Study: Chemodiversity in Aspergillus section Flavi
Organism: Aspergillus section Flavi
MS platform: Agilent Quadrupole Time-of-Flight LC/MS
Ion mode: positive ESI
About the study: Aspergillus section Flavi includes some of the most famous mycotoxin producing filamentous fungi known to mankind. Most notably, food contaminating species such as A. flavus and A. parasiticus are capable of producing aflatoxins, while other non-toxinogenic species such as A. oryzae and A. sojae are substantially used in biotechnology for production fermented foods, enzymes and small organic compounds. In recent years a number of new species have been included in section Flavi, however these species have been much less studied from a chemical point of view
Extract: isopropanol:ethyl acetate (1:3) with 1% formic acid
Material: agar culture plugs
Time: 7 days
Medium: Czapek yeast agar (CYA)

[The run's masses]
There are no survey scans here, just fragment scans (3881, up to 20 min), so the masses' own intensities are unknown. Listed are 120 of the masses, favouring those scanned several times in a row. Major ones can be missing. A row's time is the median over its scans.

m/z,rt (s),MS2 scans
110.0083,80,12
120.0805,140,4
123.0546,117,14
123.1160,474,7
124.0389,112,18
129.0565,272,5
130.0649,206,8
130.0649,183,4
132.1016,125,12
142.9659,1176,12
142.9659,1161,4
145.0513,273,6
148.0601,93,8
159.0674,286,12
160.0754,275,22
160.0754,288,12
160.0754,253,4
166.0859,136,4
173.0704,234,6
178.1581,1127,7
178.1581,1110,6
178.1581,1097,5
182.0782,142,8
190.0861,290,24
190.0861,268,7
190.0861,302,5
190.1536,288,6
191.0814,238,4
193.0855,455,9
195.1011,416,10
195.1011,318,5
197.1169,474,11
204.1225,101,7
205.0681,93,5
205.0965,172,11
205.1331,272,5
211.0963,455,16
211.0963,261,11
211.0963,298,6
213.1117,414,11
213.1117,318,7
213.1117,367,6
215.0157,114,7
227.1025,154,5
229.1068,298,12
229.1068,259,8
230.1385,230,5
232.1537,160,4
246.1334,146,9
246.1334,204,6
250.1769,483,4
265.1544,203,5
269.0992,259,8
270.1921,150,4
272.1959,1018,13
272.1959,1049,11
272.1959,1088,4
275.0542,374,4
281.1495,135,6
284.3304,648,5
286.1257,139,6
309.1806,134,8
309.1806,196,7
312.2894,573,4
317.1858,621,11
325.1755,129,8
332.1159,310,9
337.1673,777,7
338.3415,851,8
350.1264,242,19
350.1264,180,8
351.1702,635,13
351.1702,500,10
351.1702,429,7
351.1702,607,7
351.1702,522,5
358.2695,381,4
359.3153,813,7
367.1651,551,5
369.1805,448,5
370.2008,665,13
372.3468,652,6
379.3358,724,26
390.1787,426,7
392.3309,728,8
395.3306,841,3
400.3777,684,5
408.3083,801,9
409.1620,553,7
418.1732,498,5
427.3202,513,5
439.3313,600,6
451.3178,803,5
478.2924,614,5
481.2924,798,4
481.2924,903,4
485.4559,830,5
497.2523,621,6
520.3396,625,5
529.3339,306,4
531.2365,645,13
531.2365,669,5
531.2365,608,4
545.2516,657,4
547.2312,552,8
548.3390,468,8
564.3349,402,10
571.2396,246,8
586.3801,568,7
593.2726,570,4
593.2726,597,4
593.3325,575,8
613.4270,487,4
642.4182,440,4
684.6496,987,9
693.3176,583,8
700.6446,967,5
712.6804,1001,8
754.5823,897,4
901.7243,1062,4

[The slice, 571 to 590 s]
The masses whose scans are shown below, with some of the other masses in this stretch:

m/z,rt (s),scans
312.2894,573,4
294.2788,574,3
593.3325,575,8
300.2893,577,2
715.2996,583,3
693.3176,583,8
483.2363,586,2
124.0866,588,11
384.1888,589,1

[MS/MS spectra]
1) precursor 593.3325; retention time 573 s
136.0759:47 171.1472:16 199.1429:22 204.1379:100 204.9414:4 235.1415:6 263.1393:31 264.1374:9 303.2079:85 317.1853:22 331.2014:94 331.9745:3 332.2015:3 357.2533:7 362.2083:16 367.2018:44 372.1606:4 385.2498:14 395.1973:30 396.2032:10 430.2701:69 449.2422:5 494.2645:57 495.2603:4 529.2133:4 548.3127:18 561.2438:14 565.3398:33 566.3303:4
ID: C33H45N4O6+; most likely C33H44N4O6 as [M+H]+. No structure assigned. Estimated probability 0.98.
Assigned peaks: m/z 565.3398 C32H45N4O5+; m/z 548.3127 C32H42N3O5+; m/z 494.2645 C28H36N3O5+; m/z 449.2422 C27H33N2O4+; m/z 430.2701 C24H36N3O4+; m/z 395.1973 C23H27N2O4+; m/z 372.1606 C24H22NO3+; m/z 367.2018 C22H27N2O3+; m/z 357.2533 C22H33N2O2+; m/z 331.2014 C19H27N2O3+; m/z 317.1853 C18H25N2O3+; m/z 303.2079 C18H27N2O2+; m/z 264.1374 C18H18NO+; m/z 263.1393 C14H19N2O3+; m/z 204.1379 C13H18NO+; m/z 199.1429 C10H19N2O2+; m/z 136.0759 C8H10NO+

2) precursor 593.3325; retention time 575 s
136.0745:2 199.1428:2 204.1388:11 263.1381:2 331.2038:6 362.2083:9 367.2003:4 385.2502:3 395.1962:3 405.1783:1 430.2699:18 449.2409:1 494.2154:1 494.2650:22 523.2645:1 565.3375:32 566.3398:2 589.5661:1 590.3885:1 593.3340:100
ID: C33H45N4O6+; most likely C33H44N4O6 as [M+H]+. No structure assigned. Estimated probability 0.95. Class: Carboxylic acids and derivatives.
Assigned peaks: m/z 593.3340 C33H45N4O6+ (precursor); m/z 565.3375 C32H45N4O5+; m/z 494.2650 C28H36N3O5+; m/z 430.2699 C24H36N3O4+; m/z 395.1962 C23H27N2O4+; m/z 367.2003 C22H27N2O3+; m/z 331.2038 C24H27O+; m/z 263.1381 C14H19N2O3+; m/z 204.1388 C13H18NO+; m/z 199.1428 C10H19N2O2+; m/z 136.0745 C8H10NO+

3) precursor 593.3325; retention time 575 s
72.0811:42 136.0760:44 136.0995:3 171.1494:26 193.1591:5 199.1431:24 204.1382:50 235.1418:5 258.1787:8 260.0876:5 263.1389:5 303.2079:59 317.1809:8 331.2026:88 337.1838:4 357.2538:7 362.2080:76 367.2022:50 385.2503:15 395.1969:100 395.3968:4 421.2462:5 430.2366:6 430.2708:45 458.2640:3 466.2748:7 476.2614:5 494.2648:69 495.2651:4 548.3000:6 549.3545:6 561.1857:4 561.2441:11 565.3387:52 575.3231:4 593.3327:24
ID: C33H45N4O6+; most likely C33H44N4O6 as [M+H]+. No structure assigned. Estimated probability 0.98. Class: Carboxylic acids and derivatives.
Assigned peaks: m/z 593.3327 C33H45N4O6+ (precursor); m/z 565.3387 C32H45N4O5+; m/z 494.2648 C28H36N3O5+; m/z 466.2748 C32H36NO2+; m/z 430.2366 C28H32NO3+; m/z 395.1969 C23H27N2O4+; m/z 367.2022 C22H27N2O3+; m/z 362.2080 C19H28N3O4+; m/z 357.2538 C22H33N2O2+; m/z 331.2026 C19H27N2O3+; m/z 317.1809 C13H25N4O5+; m/z 303.2079 C18H27N2O2+; m/z 263.1389 C14H19N2O3+; m/z 260.0876 C9H14N3O6+; m/z 204.1382 C13H18NO+; m/z 199.1431 C10H19N2O2+; m/z 193.1591 C13H21O+; m/z 171.1494 C9H19N2O+; m/z 136.0760 C8H10NO+; m/z 72.0811 C4H10N+

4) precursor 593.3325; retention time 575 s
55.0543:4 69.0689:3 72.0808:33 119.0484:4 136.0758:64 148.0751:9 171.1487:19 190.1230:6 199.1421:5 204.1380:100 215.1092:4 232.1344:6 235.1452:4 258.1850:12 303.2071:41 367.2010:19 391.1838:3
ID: C33H45N4O6+; most likely C33H44N4O6 as [M+H]+. No structure assigned. Estimated probability 0.92. Class: Carboxylic acids and derivatives. A better scan would help confirm this.
Assigned peaks: m/z 367.2010 C22H27N2O3+; m/z 303.2071 C18H27N2O2+; m/z 258.1850 C17H24NO+; m/z 235.1452 C13H19N2O2+; m/z 204.1380 C13H18NO+; m/z 190.1230 C12H16NO+; m/z 171.1487 C9H19N2O+; m/z 148.0751 C9H10NO+; m/z 136.0758 C8H10NO+; m/z 72.0808 C4H10N+

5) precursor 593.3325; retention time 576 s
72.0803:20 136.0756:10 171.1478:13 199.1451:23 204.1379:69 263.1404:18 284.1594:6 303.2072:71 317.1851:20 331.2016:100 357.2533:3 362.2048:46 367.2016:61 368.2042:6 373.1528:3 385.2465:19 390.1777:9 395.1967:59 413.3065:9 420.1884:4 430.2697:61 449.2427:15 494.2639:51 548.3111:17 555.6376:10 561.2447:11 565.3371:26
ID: C33H45N4O6+; most likely C33H44N4O6 as [M+H]+. No structure assigned. Estimated probability 0.98. Class: Carboxylic acids and derivatives.
Assigned peaks: m/z 565.3371 C32H45N4O5+; m/z 548.3111 C32H42N3O5+; m/z 494.2639 C28H36N3O5+; m/z 449.2427 C27H33N2O4+; m/z 430.2697 C24H36N3O4+; m/z 420.1884 C24H26N3O4+; m/z 395.1967 C23H27N2O4+; m/z 367.2016 C22H27N2O3+; m/z 362.2048 C19H28N3O4+; m/z 331.2016 C19H27N2O3+; m/z 317.1851 C18H25N2O3+; m/z 303.2072 C18H27N2O2+; m/z 284.1594 C13H22N3O4+; m/z 204.1379 C13H18NO+; m/z 199.1451 C10H19N2O2+; m/z 171.1478 C9H19N2O+; m/z 136.0756 C8H10NO+; m/z 72.0803 C4H10N+

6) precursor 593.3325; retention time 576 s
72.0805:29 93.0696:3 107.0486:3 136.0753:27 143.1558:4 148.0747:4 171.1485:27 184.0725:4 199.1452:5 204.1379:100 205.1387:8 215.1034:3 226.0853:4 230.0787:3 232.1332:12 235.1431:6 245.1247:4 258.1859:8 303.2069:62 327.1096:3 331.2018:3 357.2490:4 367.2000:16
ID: C33H45N4O6+; most likely C33H44N4O6 as [M+H]+. No structure assigned. Estimated probability 0.92. Class: Carboxylic acids and derivatives. A better scan would help confirm this.
Assigned peaks: m/z 367.2000 C22H27N2O3+; m/z 303.2069 C18H27N2O2+; m/z 258.1859 C17H24NO+; m/z 235.1431 C13H19N2O2+; m/z 232.1332 C14H18NO2+; m/z 226.0853 C14H12NO2+; m/z 204.1379 C13H18NO+; m/z 171.1485 C9H19N2O+; m/z 148.0747 C9H10NO+; m/z 136.0753 C8H10NO+; m/z 72.0805 C4H10N+

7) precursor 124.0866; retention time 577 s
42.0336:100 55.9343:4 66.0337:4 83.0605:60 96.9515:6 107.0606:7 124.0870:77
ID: Composition C6H10N3+; not identified further. Estimated probability 1.00.
Assigned peaks: m/z 124.0870 C6H10N3+ (precursor); m/z 107.0606 C6H7N2+; m/z 83.0605 C4H7N2+; m/z 66.0337 C4H4N+; m/z 42.0336 C2H4N+

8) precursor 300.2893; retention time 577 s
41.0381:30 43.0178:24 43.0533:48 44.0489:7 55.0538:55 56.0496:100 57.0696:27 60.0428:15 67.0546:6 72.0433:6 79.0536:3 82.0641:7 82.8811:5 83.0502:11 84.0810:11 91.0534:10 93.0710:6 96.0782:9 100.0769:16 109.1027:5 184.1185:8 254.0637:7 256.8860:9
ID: C18H38NO2+; most likely C18H37NO2 as [M+H]+. No structure assigned. Estimated probability 0.85.
Assigned peaks: m/z 91.0534 C7H7+; m/z 84.0810 C5H10N+; m/z 82.0641 C5H8N+; m/z 72.0433 C3H6NO+; m/z 67.0546 C5H7+; m/z 57.0696 C4H9+; m/z 56.0496 C3H6N+; m/z 55.0538 C4H7+; m/z 44.0489 C2H6N+; m/z 43.0533 C3H7+; m/z 43.0178 C2H3O+; m/z 41.0381 C3H5+

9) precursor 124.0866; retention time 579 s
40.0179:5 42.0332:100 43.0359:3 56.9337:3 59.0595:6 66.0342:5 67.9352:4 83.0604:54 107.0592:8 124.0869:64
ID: Composition C6H10N3+; not identified further. Estimated probability 1.00.
Assigned peaks: m/z 124.0869 C6H10N3+ (precursor); m/z 107.0592 C6H7N2+; m/z 83.0604 C4H7N2+; m/z 66.0342 C4H4N+; m/z 59.0595 C2H7N2+; m/z 42.0332 C2H4N+; m/z 40.0179 C2H2N+

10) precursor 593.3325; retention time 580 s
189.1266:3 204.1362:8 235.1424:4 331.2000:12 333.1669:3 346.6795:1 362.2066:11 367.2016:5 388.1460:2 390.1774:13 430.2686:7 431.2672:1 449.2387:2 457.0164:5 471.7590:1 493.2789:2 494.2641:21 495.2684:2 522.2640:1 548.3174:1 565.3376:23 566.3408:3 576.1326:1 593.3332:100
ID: Best ion formula, uncertain: C33H45N4O6+. Estimated probability 0.54.
Assigned peaks: m/z 593.3332 C33H45N4O6+ (precursor); m/z 565.3376 C32H45N4O5+; m/z 494.2641 C28H36N3O5+; m/z 493.2789 C28H37N4O4+; m/z 449.2387 C22H33N4O6+; m/z 430.2686 C24H36N3O4+; m/z 390.1774 C20H26N2O6+•; m/z 367.2016 C22H27N2O3+; m/z 362.2066 C19H28N3O4+; m/z 331.2000 C19H27N2O3+; m/z 235.1424 C13H19N2O2+; m/z 189.1266 C13H17O+

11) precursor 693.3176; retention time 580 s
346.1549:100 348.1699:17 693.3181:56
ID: Best ion formula, uncertain: C42H41N6O4+. Estimated probability 0.71. Class: Indoles and derivatives.
Assigned peaks: m/z 693.3181 C42H41N6O4+ (precursor); m/z 348.1699 C21H22N3O2+; m/z 346.1549 C21H20N3O2+

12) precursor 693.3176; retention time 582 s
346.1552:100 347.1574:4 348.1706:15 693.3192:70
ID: Best ion formula, uncertain: C42H41N6O4+. Estimated probability 0.71. Class: Indoles and derivatives.
Assigned peaks: m/z 693.3192 C42H41N6O4+ (precursor); m/z 348.1706 C21H22N3O2+; m/z 346.1552 C21H20N3O2+

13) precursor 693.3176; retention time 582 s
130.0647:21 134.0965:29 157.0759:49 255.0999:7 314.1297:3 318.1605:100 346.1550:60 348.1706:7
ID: [M+H]+ of C42H40N6O4; a weak lead is Ditryptophenaline, CN1C(=O)C2CC3(C45CC6C(=O)N(C)C(Cc7ccccc7)C(=O)N6C4Nc4ccccc45)c4ccccc4NC3N2C(=O)C1Cc1ccccc1 or something close to it. Estimated probability 0.50.
Assigned peaks: m/z 348.1706 C21H22N3O2+; m/z 346.1550 C21H20N3O2+; m/z 318.1605 C20H20N3O+; m/z 157.0759 C10H9N2+; m/z 134.0965 C9H12N+; m/z 130.0647 C9H8N+
Ranked candidates for C42H40N6O4 [M+H]+: Ditryptophenaline, CN1C(=O)C2CC3(C45CC6C(=O)N(C)C(Cc7ccccc7)C(=O)N6C4Nc4ccccc45)c4ccccc4NC3N2C(=O)C1Cc1ccccc1, p=41%; CN1C(=O)C(Cc2cn(C34CC5C(=O)N(C)C(Cc6ccccc6)C(=O)N5C3Nc3ccccc34)c3ccccc23)NC(=O)C1Cc1ccccc1, p=20%; CN1C(=O)C(Cc2c[nH]c3cc(C45CC6C(=O)N(C)C(Cc7ccccc7)C(=O)N6C4Nc4ccccc45)ccc23)NC(=O)C1Cc1ccccc1, p=5%; other, p=34%

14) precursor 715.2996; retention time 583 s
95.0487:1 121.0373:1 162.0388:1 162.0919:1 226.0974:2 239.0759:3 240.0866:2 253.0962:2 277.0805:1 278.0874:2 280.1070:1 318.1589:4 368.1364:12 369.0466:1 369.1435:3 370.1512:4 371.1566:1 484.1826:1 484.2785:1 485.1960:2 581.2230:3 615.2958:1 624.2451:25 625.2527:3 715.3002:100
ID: Appears at about the same time as scan 13, and together they fit one molecule, C42H40N6O4, as [M+H]+ there and [M+Na]+ here. That would make the ion C42H40N6NaO4+.
Assigned peaks: m/z 715.3002 C42H40N6NaO4+ (precursor); m/z 277.0805 C12H10N6NaO+; m/z 253.0962 C15H13N2O2+; m/z 226.0974 C13H12N3O+
Ranked candidates for C42H40N6O4 [M+Na]+: Ditryptophenaline, CN1C(=O)C2CC3(C45CC6C(=O)N(C)C(Cc7ccccc7)C(=O)N6C4Nc4ccccc45)c4ccccc4NC3N2C(=O)C1Cc1ccccc1, p=19%; CN1C(=O)C(Cc2cn(C34CC5C(=O)N(C)C(Cc6ccccc6)C(=O)N5C3Nc3ccccc34)c3ccccc23)NC(=O)C1Cc1ccccc1, p=8%; other, p=73%

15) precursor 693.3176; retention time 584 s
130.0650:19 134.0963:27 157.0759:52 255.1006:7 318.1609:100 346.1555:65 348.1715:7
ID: [M+H]+ of C42H40N6O4; a weak lead is Ditryptophenaline, CN1C(=O)C2CC3(C45CC6C(=O)N(C)C(Cc7ccccc7)C(=O)N6C4Nc4ccccc45)c4ccccc4NC3N2C(=O)C1Cc1ccccc1 or something close to it. Estimated probability 0.50.
Assigned peaks: m/z 346.1555 C21H20N3O2+; m/z 255.1006 C16H15O3+; m/z 157.0759 C10H9N2+; m/z 134.0963 C9H12N+; m/z 130.0650 C9H8N+
Ranked candidates for C42H40N6O4 [M+H]+: Ditryptophenaline, CN1C(=O)C2CC3(C45CC6C(=O)N(C)C(Cc7ccccc7)C(=O)N6C4Nc4ccccc45)c4ccccc4NC3N2C(=O)C1Cc1ccccc1, p=41%; CN1C(=O)C(Cc2cn(C34CC5C(=O)N(C)C(Cc6ccccc6)C(=O)N5C3Nc3ccccc34)c3ccccc23)NC(=O)C1Cc1ccccc1, p=20%; CN1C(=O)C(Cc2c[nH]c3cc(C45CC6C(=O)N(C)C(Cc7ccccc7)C(=O)N6C4Nc4ccccc45)ccc23)NC(=O)C1Cc1ccccc1, p=5%; other, p=34%

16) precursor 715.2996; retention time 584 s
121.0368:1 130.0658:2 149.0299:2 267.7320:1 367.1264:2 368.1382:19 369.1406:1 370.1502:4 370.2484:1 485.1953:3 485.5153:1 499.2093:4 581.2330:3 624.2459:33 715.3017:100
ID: Appears at about the same time as scan 13, and together they fit one molecule, C42H40N6O4, as [M+H]+ there and [M+Na]+ here. That would make the ion C42H40N6NaO4+.
Assigned peaks: m/z 715.3017 C42H40N6NaO4+ (precursor); m/z 367.1264 C19H16N6NaO+; m/z 130.0658 C9H8N+
Ranked candidates for C42H40N6O4 [M+Na]+: Ditryptophenaline, CN1C(=O)C2CC3(C45CC6C(=O)N(C)C(Cc7ccccc7)C(=O)N6C4Nc4ccccc45)c4ccccc4NC3N2C(=O)C1Cc1ccccc1, p=27%; CN1C(=O)C(Cc2cn(C34CC5C(=O)N(C)C(Cc6ccccc6)C(=O)N5C3Nc3ccccc34)c3ccccc23)NC(=O)C1Cc1ccccc1, p=11%; Cc1cccc2c1C1(C34CC5C(=O)NC(Cc6ccccc6)C(=O)N5C3Nc3cccc(C)c34)CC3C(=O)NC(Cc4ccccc4)C(=O)N3C1N2, p=5%; Cc1ccc2c(c1)C1(C34CC5C(=O)NC(Cc6ccccc6)C(=O)N5C3Nc3ccc(C)cc34)CC3C(=O)NC(Cc4ccccc4)C(=O)N3C1N2, p=4%; Cc1ccccc1CC1NC(=O)C2CC3(C45CC6C(=O)NC(Cc7ccccc7C)C(=O)N6C4Nc4ccccc45)c4ccccc4NC3N2C1=O, p=3%; other, p=50%

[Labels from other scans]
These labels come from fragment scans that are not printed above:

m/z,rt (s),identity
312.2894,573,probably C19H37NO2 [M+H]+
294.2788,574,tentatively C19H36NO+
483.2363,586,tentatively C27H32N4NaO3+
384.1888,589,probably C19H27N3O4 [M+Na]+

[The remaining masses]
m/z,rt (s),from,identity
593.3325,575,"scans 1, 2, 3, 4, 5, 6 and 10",probably C33H44N4O6 [M+H]+
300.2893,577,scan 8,probably C18H37NO2 [M+H]+
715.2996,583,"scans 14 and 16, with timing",probably [M+Na]+ of the molecule that gives 693.3176 (tentatively Ditryptophenaline or an isomer)
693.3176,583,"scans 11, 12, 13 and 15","tentatively Ditryptophenaline or an isomer, C42H40N6O4 [M+H]+"
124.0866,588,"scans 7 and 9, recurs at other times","C6H10N3+ (perhaps background, or a peak's tail)"

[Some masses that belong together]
- At 583 s, 2 masses probably come from one molecule, tentatively Ditryptophenaline or an isomer (C42H40N6O4): 693.3176 [M+H]+ and 715.2996 [M+Na]+.